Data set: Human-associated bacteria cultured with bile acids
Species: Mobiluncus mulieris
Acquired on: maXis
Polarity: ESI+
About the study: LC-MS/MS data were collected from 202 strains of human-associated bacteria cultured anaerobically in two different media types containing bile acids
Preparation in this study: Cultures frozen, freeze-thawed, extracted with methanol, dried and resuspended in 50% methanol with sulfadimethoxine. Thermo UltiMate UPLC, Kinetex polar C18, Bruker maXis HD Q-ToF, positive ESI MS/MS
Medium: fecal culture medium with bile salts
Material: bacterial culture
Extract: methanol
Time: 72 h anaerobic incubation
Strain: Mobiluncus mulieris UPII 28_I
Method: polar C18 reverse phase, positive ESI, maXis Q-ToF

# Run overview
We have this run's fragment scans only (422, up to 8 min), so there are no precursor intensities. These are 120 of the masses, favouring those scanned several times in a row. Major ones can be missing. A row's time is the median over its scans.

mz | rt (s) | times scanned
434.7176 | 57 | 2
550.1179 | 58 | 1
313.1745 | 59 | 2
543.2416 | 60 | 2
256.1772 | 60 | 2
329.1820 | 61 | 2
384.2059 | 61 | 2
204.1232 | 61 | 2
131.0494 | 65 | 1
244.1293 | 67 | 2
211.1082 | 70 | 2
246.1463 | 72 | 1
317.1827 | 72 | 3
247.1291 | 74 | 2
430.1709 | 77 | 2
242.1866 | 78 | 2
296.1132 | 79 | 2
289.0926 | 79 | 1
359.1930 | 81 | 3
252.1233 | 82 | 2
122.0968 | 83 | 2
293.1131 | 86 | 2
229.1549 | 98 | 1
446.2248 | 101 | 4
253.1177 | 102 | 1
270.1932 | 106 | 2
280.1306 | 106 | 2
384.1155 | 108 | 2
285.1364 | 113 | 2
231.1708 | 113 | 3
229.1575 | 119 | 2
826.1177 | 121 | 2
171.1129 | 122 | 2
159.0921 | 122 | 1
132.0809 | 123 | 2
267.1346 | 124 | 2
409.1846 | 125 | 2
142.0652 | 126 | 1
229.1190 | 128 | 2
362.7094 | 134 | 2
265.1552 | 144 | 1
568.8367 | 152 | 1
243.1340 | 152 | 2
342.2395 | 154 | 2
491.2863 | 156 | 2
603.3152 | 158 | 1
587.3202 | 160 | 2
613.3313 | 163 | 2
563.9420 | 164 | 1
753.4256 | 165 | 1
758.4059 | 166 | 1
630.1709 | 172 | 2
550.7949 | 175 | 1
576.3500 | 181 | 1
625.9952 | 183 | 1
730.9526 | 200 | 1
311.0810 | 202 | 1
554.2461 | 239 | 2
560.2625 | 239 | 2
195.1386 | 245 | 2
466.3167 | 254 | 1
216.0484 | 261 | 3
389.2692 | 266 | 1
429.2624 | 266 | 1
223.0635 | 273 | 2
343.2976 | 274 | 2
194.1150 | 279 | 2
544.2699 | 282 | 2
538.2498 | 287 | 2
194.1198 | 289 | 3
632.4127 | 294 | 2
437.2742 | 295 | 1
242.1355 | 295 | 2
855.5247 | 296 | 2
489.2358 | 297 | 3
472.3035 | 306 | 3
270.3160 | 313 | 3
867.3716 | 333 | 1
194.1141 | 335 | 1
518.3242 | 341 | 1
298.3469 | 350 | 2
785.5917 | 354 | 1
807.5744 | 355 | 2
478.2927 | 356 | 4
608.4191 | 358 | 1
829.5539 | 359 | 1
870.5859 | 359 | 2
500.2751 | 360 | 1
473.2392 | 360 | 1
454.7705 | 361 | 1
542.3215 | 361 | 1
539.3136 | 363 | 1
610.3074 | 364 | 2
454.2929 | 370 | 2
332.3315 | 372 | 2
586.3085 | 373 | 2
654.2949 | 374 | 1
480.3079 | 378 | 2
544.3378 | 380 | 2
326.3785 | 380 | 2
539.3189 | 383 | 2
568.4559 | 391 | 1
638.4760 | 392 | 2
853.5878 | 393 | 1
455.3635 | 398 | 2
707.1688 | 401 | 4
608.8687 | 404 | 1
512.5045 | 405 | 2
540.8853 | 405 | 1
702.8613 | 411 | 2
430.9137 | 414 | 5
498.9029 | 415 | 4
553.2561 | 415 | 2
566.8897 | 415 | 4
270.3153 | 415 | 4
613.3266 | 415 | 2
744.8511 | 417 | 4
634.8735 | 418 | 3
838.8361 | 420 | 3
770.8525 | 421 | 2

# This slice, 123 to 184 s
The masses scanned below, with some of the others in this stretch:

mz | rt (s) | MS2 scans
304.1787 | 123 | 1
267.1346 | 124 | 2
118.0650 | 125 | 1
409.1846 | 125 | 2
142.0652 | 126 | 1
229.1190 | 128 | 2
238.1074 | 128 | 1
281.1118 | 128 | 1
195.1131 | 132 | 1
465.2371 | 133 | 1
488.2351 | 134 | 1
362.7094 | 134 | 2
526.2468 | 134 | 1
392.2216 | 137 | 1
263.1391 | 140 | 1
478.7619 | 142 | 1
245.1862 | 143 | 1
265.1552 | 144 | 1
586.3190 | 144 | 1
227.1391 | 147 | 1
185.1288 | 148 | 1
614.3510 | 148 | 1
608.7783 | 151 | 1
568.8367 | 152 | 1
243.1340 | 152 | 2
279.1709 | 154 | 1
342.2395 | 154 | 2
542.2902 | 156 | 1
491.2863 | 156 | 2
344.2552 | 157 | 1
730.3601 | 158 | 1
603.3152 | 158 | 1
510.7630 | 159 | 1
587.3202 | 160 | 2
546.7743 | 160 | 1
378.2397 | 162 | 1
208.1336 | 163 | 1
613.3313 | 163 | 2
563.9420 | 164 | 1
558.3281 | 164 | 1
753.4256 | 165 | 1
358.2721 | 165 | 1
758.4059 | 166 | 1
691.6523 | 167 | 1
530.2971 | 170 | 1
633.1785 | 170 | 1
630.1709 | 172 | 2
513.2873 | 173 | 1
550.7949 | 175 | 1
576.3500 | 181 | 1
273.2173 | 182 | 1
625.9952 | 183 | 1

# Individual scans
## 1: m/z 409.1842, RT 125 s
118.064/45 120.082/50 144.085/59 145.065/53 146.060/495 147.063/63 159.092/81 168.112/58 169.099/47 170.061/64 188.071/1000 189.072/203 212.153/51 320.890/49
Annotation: The ion is C22H25N4O4+. A better scan would help confirm this. (p = 0.96).
Peaks: 145.065 = C10H9O+; 146.060 = C9H8NO+; 159.092 = C10H11N2+; 170.061 = C11H8NO+; 188.071 = C11H10NO2+

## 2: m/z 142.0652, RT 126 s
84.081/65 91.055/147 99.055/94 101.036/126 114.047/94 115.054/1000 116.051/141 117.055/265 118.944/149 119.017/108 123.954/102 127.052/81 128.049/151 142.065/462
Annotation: The ion is C10H8N+. A better scan would help confirm this. (p = 0.97).
Ranked candidates for C10H7N [M+H]+: 2-azatricyclo[5.3.1.04,11]undeca-1(10),3,5,7(11),8-pentaene, C1=Cc2c[nH]c3cccc1c23 (0.04); 3H-cyclobuta[b]indole, C1=Cc2c1[nH]c1ccccc21 (0.04); 11-azatricyclo[6.2.1.02,7]undeca-1(10),2,4,6,8-pentaene, c1ccc2c3ccc([nH]3)c2c1 (0.04); none of these (0.88)
Peaks: 115.054 = C9H7+ loss of HCN; 128.049 = C9H6N+ loss of CH2; 142.065 = C10H8N+ (precursor)

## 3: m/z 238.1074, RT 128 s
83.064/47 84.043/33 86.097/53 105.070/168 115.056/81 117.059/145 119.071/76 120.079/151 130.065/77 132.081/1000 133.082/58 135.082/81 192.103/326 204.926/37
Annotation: Ion C12H16NO4+, likely [M+H]+ of C12H15NO4; structure open. (p = 0.93). Likely class: Carboxylic acids and derivatives. A better scan would help confirm this.
Ranked candidates for C12H15NO4 [M+H]+: 2-[(2-methoxyacetyl)amino]-3-phenylpropanoic acid, COCC(=O)NC(Cc1ccccc1)C(=O)O (0.12); N-lactoyl-phenylalanine, CC(O)C(=O)NC(Cc1ccccc1)C(=O)O (0.05); none of these (0.83)
Peaks: 86.097 = C5H12N+; 105.070 = C8H9+; 119.071 = C5H11O3+; 130.065 = C9H8N+; 132.081 = C9H10N+; 192.103 = C11H14NO2+ loss of CH2O2

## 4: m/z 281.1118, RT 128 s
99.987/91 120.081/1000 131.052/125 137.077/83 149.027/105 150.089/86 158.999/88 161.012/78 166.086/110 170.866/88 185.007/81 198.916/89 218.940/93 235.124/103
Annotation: Ion C13H17N2O5+, likely [M+H]+ of C13H16N2O5; structure open. (p = 0.87). Likely class: Carboxylic acids and derivatives. A better scan would help confirm this.
Ranked candidates for C13H16N2O5 [M+H]+: Asp-Phe, NC(CC(=O)O)C(=O)NC(Cc1ccccc1)C(=O)O (0.21); H-phe-asp-oh, NC(Cc1ccccc1)C(=O)NC(CC(=O)O)C(=O)O (0.10); none of these (0.69)
Peaks: 120.081 = C8H10N+; 166.086 = C9H12NO2+

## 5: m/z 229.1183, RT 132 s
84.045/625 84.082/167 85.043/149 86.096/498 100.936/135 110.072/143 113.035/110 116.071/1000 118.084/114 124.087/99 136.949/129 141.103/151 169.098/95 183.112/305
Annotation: The ion is C10H17N2O4+. (p = 0.94).
Peaks: 84.045 = C4H6NO+; 86.096 = C5H12N+; 113.035 = C4H5N2O2+; 116.071 = C5H10NO2+; 141.103 = C7H13N2O+ loss of C3H4O3; 183.112 = C9H15N2O2+ loss of CH2O2

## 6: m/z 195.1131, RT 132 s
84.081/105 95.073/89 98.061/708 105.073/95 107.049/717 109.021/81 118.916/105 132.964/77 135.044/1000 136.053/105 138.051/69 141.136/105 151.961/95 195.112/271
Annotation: Tentative composition C10H15N2O2+. (p = 0.90).
Peaks: 84.081 = C5H10N+; 107.049 = C7H7O+ loss of C3H8N2O; 135.044 = C8H7O2+ loss of C2H8N2; 195.112 = C10H15N2O2+ (precursor)

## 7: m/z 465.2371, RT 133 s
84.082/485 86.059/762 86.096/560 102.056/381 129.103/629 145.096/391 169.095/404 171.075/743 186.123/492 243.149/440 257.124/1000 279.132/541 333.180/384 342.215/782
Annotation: Low-mass fragments fit 145.096 C6H13N2O2+, 129.103 C6H13N2O+, 102.056 C4H8NO2+, 86.096 C5H12N+, 86.059 C4H8NO+, 84.082 C5H10N+. Commonly read as 86.096 (leucine or isoleucine immonium), 84.082 (lysine or pipecolate immonium), though other structures fit. Formula: undetermined. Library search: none.

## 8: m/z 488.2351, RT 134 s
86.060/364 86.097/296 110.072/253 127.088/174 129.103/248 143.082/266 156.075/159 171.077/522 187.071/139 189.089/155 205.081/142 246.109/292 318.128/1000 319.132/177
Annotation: Ion C20H34N5O9+, likely [M+H]+ of C20H33N5O9; structure open. (p = 0.72).
Ranked candidates for C20H33N5O9 [M+H]+: CC(C)CC(NC(=O)CN)C(=O)N1CC(O)CC1C(=O)NCC(=O)NC(CCC(=O)O)C(=O)O (0.25); CCC(C)C(NC(=O)CN)C(=O)N1CC(O)CC1C(=O)NCC(=O)NC(CCC(=O)O)C(=O)O (in silico) (0.03); none of these (0.72)
Peaks: 86.060 = C4H8NO+; 86.097 = C5H12N+; 110.072 = C5H8N3+; 129.103 = C6H13N2O+; 143.082 = C6H11N2O2+; 171.077 = C7H11N2O3+; 187.071 = C7H11N2O4+; 189.089 = C10H11N3O+•; 205.081 = C7H13N2O5+; 246.109 = C9H16N3O5+; 318.128 = C12H20N3O7+

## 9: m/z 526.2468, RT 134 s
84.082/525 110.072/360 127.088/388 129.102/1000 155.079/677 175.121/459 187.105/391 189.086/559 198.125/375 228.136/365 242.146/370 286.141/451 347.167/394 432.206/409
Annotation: Formula: undetermined. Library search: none.

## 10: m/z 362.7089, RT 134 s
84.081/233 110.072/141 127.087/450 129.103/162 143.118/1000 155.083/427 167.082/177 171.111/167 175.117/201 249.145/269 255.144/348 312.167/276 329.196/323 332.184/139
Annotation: Low-mass fragments fit 143.118 C7H15N2O+, 129.103 C6H13N2O+, 127.087 C6H11N2O+, 84.081 C5H10N+. Commonly read as 84.081 (lysine or pipecolate immonium), though other structures fit. Formula: undetermined. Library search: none.

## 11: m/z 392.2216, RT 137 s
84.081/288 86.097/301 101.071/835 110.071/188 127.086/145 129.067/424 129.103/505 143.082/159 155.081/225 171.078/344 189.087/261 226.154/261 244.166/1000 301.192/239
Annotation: Low-mass fragments fit 129.103 C6H13N2O+, 110.071 C5H8N3+, 101.071 C4H9N2O+, 86.097 C5H12N+, 84.081 C5H10N+. Commonly read as 110.071 (histidine immonium), 86.097 (leucine or isoleucine immonium), 84.081 (lysine or pipecolate immonium), though other structures fit. Formula: undetermined. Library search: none.

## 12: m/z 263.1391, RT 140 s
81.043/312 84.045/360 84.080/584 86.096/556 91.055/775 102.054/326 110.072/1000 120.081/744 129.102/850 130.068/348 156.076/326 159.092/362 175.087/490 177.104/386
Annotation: Ion C14H19N2O3+, likely [M+H]+ of C14H18N2O3; structure open. (p = 0.78).
Peaks: 84.045 = C4H6NO+; 84.080 = C5H10N+; 86.096 = C5H12N+; 91.055 = C7H7+; 102.054 = C4H8NO2+; 120.081 = C8H10N+; 129.102 = C6H13N2O+; 159.092 = C10H11N2+; 175.087 = C10H11N2O+ loss of C4H8O2

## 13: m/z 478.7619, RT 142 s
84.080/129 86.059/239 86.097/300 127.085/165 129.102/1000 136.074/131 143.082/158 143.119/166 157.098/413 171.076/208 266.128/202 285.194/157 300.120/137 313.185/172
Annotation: Low-mass fragments fit 171.076 C7H11N2O3+, 129.102 C6H13N2O+, 86.097 C5H12N+, 86.059 C4H8NO+, 84.080 C5H10N+. Commonly read as 86.097 (leucine or isoleucine immonium), though other structures fit. Formula: undetermined. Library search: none.

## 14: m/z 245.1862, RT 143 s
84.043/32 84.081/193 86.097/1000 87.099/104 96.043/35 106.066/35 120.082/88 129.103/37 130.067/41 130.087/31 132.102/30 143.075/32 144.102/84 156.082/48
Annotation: Ion C12H25N2O3+, likely [M+H]+ of C12H24N2O3; structure open. (p = 0.86). Likely class: Carboxylic acids and derivatives. A better scan would help confirm this.
Ranked candidates for C12H24N2O3 [M+H]+: Leucylleucine, CC(C)CC(N)C(=O)NC(CC(C)C)C(=O)O (0.06); H-Leu-Ile-OH, CCC(C)C(NC(=O)C(N)CC(C)C)C(=O)O (0.05); none of these (0.89)
Peaks: 84.081 = C5H10N+; 86.097 = C5H12N+; 144.102 = C7H14NO2+

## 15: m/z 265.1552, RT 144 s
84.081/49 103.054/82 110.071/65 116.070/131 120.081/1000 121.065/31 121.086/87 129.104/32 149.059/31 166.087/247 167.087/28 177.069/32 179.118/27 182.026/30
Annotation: Ion C14H21N2O3+, likely [M+H]+ of C14H20N2O3; structure open. (p = 0.94). Likely class: Carboxylic acids and derivatives.
Peaks: 84.081 = C5H10N+; 103.054 = C8H7+; 116.070 = C5H10NO2+; 120.081 = C8H10N+; 166.087 = C9H12NO2+ loss of C5H9NO

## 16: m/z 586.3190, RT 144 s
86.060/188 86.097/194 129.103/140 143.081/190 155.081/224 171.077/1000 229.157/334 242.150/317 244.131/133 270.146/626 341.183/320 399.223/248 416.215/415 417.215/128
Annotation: Ion C25H44N7O9+, likely [M+H]+ of C25H43N7O9; structure open. (p = 0.80).
Peaks: 86.060 = C4H8NO+; 86.097 = C5H12N+; 129.103 = C6H13N2O+; 155.081 = C7H11N2O2+; 171.077 = C7H11N2O3+; 229.157 = C14H19N3+•; 242.150 = C11H20N3O3+; 244.131 = C11H14N7+; 341.183 = C15H25N4O5+; 399.223 = C18H31N4O6+

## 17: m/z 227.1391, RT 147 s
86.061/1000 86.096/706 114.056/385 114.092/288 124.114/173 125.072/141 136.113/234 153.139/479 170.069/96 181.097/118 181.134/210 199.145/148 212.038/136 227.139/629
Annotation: Level 3: C11H18N2O3 | [M+H]+ | cyclo(L-Leu-L-4-Hyp) or isomer | CC(C)CC1NC(=O)C2CC(O)CN2C1=O. Class: Carboxylic acids and derivatives.
Peaks: 86.061 = C4H8NO+; 86.096 = C5H12N+; 114.056 = C5H8NO2+; 114.092 = C6H12NO+; 136.113 = C9H14N+ loss of C2H5NO3; 153.139 = C9H17N2+ loss of C2H2O3; 181.134 = C10H17N2O+ loss of CH2O2; 199.145 = C10H19N2O2+ loss of CO; 227.139 = C11H19N2O3+ (precursor)

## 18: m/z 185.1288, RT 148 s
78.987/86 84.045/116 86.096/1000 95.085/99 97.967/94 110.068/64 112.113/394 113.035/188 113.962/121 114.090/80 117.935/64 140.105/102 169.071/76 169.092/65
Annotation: The ion is C9H17N2O2+. (p = 0.93). Likely class: Carboxylic acids and derivatives.
Peaks: 84.045 = C4H6NO+; 86.096 = C5H12N+ loss of C4H5NO2; 95.085 = C7H11+ loss of C2H6N2O2; 112.113 = C7H14N+ loss of C2H3NO2; 113.035 = C4H5N2O2+ loss of C5H12; 114.090 = C6H12NO+ loss of C3H5NO

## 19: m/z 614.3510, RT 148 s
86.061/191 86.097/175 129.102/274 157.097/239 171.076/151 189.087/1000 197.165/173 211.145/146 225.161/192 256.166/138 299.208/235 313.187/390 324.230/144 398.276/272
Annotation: Ion C27H48N7O9+, likely [M+H]+ of C27H47N7O9; structure open. (p = 0.88).
Peaks: 86.061 = C4H8NO+; 86.097 = C5H12N+; 129.102 = C6H13N2O+; 157.097 = C7H13N2O2+; 171.076 = C7H11N2O3+; 189.087 = C7H13N2O4+; 197.165 = C11H21N2O+; 211.145 = C11H19N2O2+; 225.161 = C12H21N2O2+; 256.166 = C12H22N3O3+; 299.208 = C14H27N4O3+

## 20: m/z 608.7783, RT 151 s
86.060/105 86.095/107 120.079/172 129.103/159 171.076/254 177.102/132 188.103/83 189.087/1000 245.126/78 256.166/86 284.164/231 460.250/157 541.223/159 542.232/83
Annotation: Low-mass fragments fit 171.076 C7H11N2O3+, 86.060 C4H8NO+. Formula: undetermined. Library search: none.

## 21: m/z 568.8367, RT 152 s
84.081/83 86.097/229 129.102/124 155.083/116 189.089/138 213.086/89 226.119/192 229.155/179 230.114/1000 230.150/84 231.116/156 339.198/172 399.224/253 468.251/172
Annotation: Low-mass fragments fit 86.097 C5H12N+, 84.081 C5H10N+. Commonly read as 86.097 (leucine or isoleucine immonium), though other structures fit. Formula: undetermined. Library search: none.

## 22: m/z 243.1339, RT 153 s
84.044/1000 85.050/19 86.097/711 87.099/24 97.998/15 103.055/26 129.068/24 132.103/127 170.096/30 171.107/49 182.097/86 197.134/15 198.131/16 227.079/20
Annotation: Ion C11H19N2O4+, likely [M+H]+ of C11H18N2O4; structure open. (p = 0.75). Likely class: Carboxylic acids and derivatives. A better scan would help confirm this.
Ranked candidates for C11H18N2O4 [M+H]+: Pyroglutamylleucine, CC(C)CC(NC(=O)C1CCC(=O)N1)C(=O)O (0.08); PyroglutamylIsoleucine, CCC(C)C(NC(=O)C1CCC(=O)N1)C(=O)O (0.03); none of these (0.89)
Peaks: 84.044 = C4H6NO+; 86.097 = C5H12N+

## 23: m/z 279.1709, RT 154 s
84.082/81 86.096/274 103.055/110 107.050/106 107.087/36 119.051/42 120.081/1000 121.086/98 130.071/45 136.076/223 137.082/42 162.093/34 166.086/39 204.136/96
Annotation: [M+H]+ of C15H22N2O3; probably H-Ile-Phe, CCC(C)C(N)C(=O)NC(Cc1ccccc1)C(=O)O or a near isomer. (p = 0.80).
Peaks: 86.096 = C5H12N+; 107.050 = C7H7O+; 120.081 = C8H10N+; 136.076 = C8H10NO+

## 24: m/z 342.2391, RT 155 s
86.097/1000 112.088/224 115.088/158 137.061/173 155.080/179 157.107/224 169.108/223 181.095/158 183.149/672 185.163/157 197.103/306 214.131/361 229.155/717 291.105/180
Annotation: Ion C17H32N3O4+, likely [M+H]+ of C17H31N3O4; structure open. (p = 0.80).
Ranked candidates for C17H31N3O4 [M+H]+: diprotin A, CCC(C)C(N)C(=O)N1CCCC1C(=O)NC(C(=O)O)C(C)CC (0.16); Leu-Pro-Ile, CCC(C)C(NC(=O)C1CCCN1C(=O)C(N)CC(C)C)C(=O)O (0.07); none of these (0.77)
Peaks: 86.097 = C5H12N+; 183.149 = C10H19N2O+; 229.155 = C11H21N2O3+

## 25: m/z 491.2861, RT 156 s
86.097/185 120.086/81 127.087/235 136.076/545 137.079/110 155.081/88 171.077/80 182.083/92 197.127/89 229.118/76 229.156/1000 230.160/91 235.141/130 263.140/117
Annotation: Tentative composition C25H39N4O6+. (p = 0.64).
Ranked candidates for C25H38N4O6 [M+H]+: tyrosyl-l-valyl-l-prolyl-l-leucine, CC(C)CC(NC(=O)C1CCCN1C(=O)C(NC(=O)C(N)Cc1ccc(O)cc1)C(C)C)C(=O)O (0.23); CCC(C)C(NC(=O)C1CCCN1C(=O)C(Cc1ccc(O)cc1)NC(=O)C(N)C(C)C)C(=O)O (in silico) (0.03); none of these (0.74)
Peaks: 86.097 = C5H12N+; 127.087 = C6H11N2O+; 136.076 = C8H10NO+; 155.081 = C7H11N2O2+; 171.077 = C7H11N2O3+; 229.118 = C10H17N2O4+; 229.156 = C14H19N3+•; 263.140 = C14H19N2O3+

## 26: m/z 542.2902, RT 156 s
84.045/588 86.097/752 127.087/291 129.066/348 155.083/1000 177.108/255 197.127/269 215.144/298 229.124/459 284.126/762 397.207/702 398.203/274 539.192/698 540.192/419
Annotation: Low-mass fragments fit 127.087 C6H11N2O+, 86.097 C5H12N+, 84.045 C4H6NO+. Commonly read as 86.097 (leucine or isoleucine immonium), 84.045 (glutamate or glutamine fragment), though other structures fit. Formula: undetermined. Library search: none.

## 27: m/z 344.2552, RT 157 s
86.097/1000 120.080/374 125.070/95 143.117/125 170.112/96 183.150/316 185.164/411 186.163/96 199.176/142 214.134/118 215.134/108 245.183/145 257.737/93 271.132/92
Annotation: Tentative composition C17H34N3O4+. A better scan would help confirm this. (p = 0.86).
Peaks: 86.097 = C5H12N+; 120.080 = C8H10N+; 125.070 = C6H9N2O+; 143.117 = C7H15N2O+; 183.150 = C10H19N2O+; 185.164 = C10H21N2O+

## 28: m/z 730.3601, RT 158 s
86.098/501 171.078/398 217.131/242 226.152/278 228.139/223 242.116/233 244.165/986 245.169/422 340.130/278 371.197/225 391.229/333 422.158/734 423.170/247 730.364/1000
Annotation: Formula: undetermined. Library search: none.

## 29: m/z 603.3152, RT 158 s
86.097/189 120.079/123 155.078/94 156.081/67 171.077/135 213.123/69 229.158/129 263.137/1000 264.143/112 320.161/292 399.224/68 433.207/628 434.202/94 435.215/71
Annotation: Ion C29H43N6O8+, likely [M+H]+ of C29H42N6O8; structure open. (p = 0.91). Likely class: Carboxylic acids and derivatives. A better scan would help confirm this.
Peaks: 86.097 = C5H12N+; 156.081 = C11H10N+; 171.077 = C7H11N2O3+; 213.123 = C10H17N2O3+; 229.158 = C16H21O+; 320.161 = C16H22N3O4+; 399.224 = C18H31N4O6+; 433.207 = C21H29N4O6+; 434.202 = C20H28N5O6+

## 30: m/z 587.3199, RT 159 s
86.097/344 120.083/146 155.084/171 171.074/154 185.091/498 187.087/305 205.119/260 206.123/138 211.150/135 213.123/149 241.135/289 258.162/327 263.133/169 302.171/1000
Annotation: Ion C29H43N6O7+, likely [M+H]+ of C29H42N6O7; structure open. A better scan would help confirm this. (p = 0.83).
Peaks: 86.097 = C5H12N+; 171.074 = C5H9N5O2+•; 185.091 = C6H11N5O2+•; 187.087 = C11H11N2O+; 213.123 = C10H17N2O3+; 302.171 = C13H24N3O5+

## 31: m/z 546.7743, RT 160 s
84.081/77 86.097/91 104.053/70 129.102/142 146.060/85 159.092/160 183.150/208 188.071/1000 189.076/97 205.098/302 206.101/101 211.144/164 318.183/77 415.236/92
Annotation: Low-mass fragments fit 86.097 C5H12N+, 84.081 C5H10N+. Formula: undetermined. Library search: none.

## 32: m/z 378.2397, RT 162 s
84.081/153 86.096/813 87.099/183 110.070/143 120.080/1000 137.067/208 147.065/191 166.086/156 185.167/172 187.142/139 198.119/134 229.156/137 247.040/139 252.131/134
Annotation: Ion C20H32N3O4+, likely [M+H]+ of C20H31N3O4; structure open. (p = 0.82).
Ranked candidates for C20H31N3O4 [M+H]+: Leu-Val-Phe, CC(C)CC(N)C(=O)NC(C(=O)NC(Cc1ccccc1)C(=O)O)C(C)C (0.23); Ile-Val-Phe, CCC(C)C(N)C(=O)NC(C(=O)NC(Cc1ccccc1)C(=O)O)C(C)C (0.04); Leu-Phe-Val, CC(C)CC(N)C(=O)NC(Cc1ccccc1)C(=O)NC(C(=O)O)C(C)C (0.04); Phe-Leu-Val, CC(C)CC(NC(=O)C(N)Cc1ccccc1)C(=O)NC(C(=O)O)C(C)C (0.03); CCCC(NC(=O)C(N)CC(C)C)C(=O)NC(Cc1ccccc1)C(=O)O (in silico) (0.03); none of these (0.63)
Peaks: 84.081 = C5H10N+; 86.096 = C5H12N+; 120.080 = C8H10N+; 147.065 = C6H11O4+; 166.086 = C9H12NO2+; 229.156 = C14H19N3+•

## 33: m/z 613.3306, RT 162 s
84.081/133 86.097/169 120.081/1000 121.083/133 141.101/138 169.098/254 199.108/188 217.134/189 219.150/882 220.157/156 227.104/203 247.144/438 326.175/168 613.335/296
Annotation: Low-mass fragments fit 120.081 C8H10N+, 86.097 C5H12N+, 84.081 C5H10N+. Commonly read as 120.081 (phenylalanine immonium), 86.097 (leucine or isoleucine immonium), though other structures fit. Formula: undetermined. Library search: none.

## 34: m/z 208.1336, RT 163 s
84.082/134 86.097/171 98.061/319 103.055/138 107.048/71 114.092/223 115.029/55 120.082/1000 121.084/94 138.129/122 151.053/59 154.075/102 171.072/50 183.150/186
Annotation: The ion is C12H18NO2+. A better scan would help confirm this. (p = 0.98).
Peaks: 86.097 = C5H12N+; 98.061 = C5H8NO+; 103.055 = C8H7+; 114.092 = C6H12NO+ loss of C6H6O; 120.082 = C8H10N+ loss of C4H8O2

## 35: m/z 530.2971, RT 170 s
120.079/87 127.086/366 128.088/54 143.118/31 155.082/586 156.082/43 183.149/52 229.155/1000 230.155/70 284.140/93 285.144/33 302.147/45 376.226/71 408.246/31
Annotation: Ion C27H40N5O6+, likely [M+H]+ of C27H39N5O6; structure open. (p = 0.95).
Ranked candidates for C27H39N5O6 [M+H]+: CCC(C)C(NC(=O)C1CCCN1C(=O)C(Cc1ccccc1)NC(=O)C1CCCN1C(=O)CN)C(=O)O (0.49); CC(C)CC(NC(=O)C1CCCN1C(=O)C(Cc1ccccc1)NC(=O)C1CCCN1C(=O)CN)C(=O)O (0.21); none of these (0.30)
Peaks: 127.086 = C6H11N2O+; 155.082 = C7H11N2O2+; 183.149 = C10H19N2O+; 229.155 = C11H21N2O3+; 302.147 = C11H20N5O5+; 376.226 = C25H30NO2+

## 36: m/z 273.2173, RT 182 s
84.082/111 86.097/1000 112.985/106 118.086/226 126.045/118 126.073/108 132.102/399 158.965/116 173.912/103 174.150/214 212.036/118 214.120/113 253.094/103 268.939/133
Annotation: The ion is C14H29N2O3+. (p = 0.93). Likely class: Carboxylic acids and derivatives.
Peaks: 86.097 = C5H12N+; 118.086 = C5H12NO2+; 132.102 = C6H14NO2+

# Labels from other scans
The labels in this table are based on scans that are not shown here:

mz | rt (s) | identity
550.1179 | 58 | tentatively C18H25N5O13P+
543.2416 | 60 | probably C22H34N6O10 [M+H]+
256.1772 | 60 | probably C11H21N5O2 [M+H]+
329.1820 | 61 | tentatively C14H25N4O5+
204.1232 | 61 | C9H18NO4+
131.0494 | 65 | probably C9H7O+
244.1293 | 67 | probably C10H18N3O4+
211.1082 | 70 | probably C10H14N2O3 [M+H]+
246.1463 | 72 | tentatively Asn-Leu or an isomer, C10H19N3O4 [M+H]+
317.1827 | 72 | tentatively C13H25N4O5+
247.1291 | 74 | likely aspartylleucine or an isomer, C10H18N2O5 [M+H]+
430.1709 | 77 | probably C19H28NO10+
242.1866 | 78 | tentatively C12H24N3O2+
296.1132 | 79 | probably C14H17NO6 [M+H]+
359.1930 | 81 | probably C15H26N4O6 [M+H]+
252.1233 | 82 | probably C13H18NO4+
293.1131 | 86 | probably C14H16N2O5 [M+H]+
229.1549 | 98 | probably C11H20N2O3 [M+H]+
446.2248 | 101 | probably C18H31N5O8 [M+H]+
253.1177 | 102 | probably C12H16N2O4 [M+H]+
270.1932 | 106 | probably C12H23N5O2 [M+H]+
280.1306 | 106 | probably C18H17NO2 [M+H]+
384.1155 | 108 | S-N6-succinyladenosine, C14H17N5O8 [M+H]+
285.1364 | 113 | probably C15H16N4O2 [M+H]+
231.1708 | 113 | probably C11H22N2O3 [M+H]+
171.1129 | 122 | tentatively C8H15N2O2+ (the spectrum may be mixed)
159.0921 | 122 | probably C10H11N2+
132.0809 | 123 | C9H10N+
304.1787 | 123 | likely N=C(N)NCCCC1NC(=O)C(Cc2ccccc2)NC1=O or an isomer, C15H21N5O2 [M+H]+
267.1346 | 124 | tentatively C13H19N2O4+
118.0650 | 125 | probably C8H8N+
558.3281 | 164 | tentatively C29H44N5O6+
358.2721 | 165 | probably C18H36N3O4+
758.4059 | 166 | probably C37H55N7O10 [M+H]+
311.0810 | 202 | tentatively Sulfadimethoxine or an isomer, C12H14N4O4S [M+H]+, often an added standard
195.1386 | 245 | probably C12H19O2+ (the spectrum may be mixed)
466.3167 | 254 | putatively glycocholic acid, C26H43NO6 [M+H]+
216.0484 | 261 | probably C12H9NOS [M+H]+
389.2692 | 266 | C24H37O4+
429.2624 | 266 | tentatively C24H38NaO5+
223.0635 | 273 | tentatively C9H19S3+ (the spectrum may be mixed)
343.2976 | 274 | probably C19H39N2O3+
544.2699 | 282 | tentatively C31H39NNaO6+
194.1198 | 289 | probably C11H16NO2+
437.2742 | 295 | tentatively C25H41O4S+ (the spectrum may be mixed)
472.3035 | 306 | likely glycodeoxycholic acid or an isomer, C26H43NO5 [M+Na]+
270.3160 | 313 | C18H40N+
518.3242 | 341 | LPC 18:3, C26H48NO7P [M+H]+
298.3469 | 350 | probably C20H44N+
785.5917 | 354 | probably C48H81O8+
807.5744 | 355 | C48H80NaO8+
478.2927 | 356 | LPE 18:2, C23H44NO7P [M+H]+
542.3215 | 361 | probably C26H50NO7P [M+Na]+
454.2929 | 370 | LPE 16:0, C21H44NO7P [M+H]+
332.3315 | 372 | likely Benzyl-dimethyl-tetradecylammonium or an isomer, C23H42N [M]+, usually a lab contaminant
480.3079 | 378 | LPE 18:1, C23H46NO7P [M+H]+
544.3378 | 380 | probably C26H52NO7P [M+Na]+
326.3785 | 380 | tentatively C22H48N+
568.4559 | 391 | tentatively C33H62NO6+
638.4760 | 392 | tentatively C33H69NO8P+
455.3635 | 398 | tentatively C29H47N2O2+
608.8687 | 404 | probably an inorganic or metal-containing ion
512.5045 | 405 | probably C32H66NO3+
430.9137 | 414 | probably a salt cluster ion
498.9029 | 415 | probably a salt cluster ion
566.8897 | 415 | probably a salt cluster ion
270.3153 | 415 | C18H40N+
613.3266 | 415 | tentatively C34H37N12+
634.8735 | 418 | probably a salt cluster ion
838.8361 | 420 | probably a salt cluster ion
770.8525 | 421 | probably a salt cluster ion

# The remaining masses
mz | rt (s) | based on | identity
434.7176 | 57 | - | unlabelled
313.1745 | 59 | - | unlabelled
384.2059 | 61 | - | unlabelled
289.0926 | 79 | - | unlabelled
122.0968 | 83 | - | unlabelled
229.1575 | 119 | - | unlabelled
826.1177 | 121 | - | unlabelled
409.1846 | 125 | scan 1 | probably C22H25N4O4+
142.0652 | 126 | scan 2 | probably C10H8N+
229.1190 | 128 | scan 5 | C10H17N2O4+
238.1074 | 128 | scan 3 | probably C12H15NO4 [M+H]+
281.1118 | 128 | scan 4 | probably C13H16N2O5 [M+H]+
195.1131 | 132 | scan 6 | tentatively C10H15N2O2+
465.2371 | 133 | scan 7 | unlabelled
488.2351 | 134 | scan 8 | probably C20H33N5O9 [M+H]+
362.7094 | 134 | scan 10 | unlabelled
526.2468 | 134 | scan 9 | unlabelled
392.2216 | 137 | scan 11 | unlabelled
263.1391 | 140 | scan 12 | probably C14H18N2O3 [M+H]+
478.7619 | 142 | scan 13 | unlabelled
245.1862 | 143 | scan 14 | probably C12H24N2O3 [M+H]+
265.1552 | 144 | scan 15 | probably C14H20N2O3 [M+H]+
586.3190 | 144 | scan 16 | probably C25H43N7O9 [M+H]+
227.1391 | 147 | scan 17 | tentatively cyclo(L-Leu-L-4-Hyp) or an isomer, C11H18N2O3 [M+H]+
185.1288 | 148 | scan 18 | C9H17N2O2+
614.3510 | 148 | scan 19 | probably C27H47N7O9 [M+H]+
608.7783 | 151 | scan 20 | unlabelled
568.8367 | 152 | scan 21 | unlabelled
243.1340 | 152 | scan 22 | probably C11H18N2O4 [M+H]+
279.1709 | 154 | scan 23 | likely H-Ile-Phe or an isomer, C15H22N2O3 [M+H]+
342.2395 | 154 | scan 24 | probably C17H31N3O4 [M+H]+
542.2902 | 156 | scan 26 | unlabelled
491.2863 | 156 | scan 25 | tentatively C25H39N4O6+
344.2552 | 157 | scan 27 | tentatively C17H34N3O4+
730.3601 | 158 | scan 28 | unlabelled
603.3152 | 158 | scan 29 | probably C29H42N6O8 [M+H]+
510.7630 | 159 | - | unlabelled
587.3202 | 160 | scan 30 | probably C29H42N6O7 [M+H]+
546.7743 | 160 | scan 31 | unlabelled
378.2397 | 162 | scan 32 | probably C20H31N3O4 [M+H]+
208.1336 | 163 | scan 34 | probably C12H18NO2+
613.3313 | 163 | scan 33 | unlabelled
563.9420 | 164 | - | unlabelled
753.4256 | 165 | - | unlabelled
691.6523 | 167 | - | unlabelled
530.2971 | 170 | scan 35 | probably C27H39N5O6 [M+H]+
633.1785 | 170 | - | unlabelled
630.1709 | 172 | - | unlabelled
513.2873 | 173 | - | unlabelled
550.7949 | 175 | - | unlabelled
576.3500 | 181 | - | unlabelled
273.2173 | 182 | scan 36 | C14H29N2O3+
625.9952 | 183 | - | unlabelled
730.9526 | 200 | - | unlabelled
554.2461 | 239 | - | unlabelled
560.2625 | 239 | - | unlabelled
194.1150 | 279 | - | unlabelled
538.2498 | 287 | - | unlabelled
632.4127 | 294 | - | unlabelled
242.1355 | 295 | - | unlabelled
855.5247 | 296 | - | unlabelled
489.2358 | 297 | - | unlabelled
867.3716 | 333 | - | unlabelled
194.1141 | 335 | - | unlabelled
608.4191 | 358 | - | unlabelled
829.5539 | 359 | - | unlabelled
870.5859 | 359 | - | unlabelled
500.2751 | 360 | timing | probably [M+Na]+ of the molecule that gives 478.2927 (LPE 18:2)
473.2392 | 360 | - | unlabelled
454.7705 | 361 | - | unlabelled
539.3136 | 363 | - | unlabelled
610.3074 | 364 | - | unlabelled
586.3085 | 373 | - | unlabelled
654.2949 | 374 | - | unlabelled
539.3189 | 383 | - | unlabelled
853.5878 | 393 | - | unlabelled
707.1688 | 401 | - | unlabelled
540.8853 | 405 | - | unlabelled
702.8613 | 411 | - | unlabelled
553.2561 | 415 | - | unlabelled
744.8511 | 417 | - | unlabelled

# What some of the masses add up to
- At 356 s, 2 masses probably come from one molecule, LPE 18:2 (C23H44NO7P): 478.2927 [M+H]+ and 500.2751 [M+Na]+.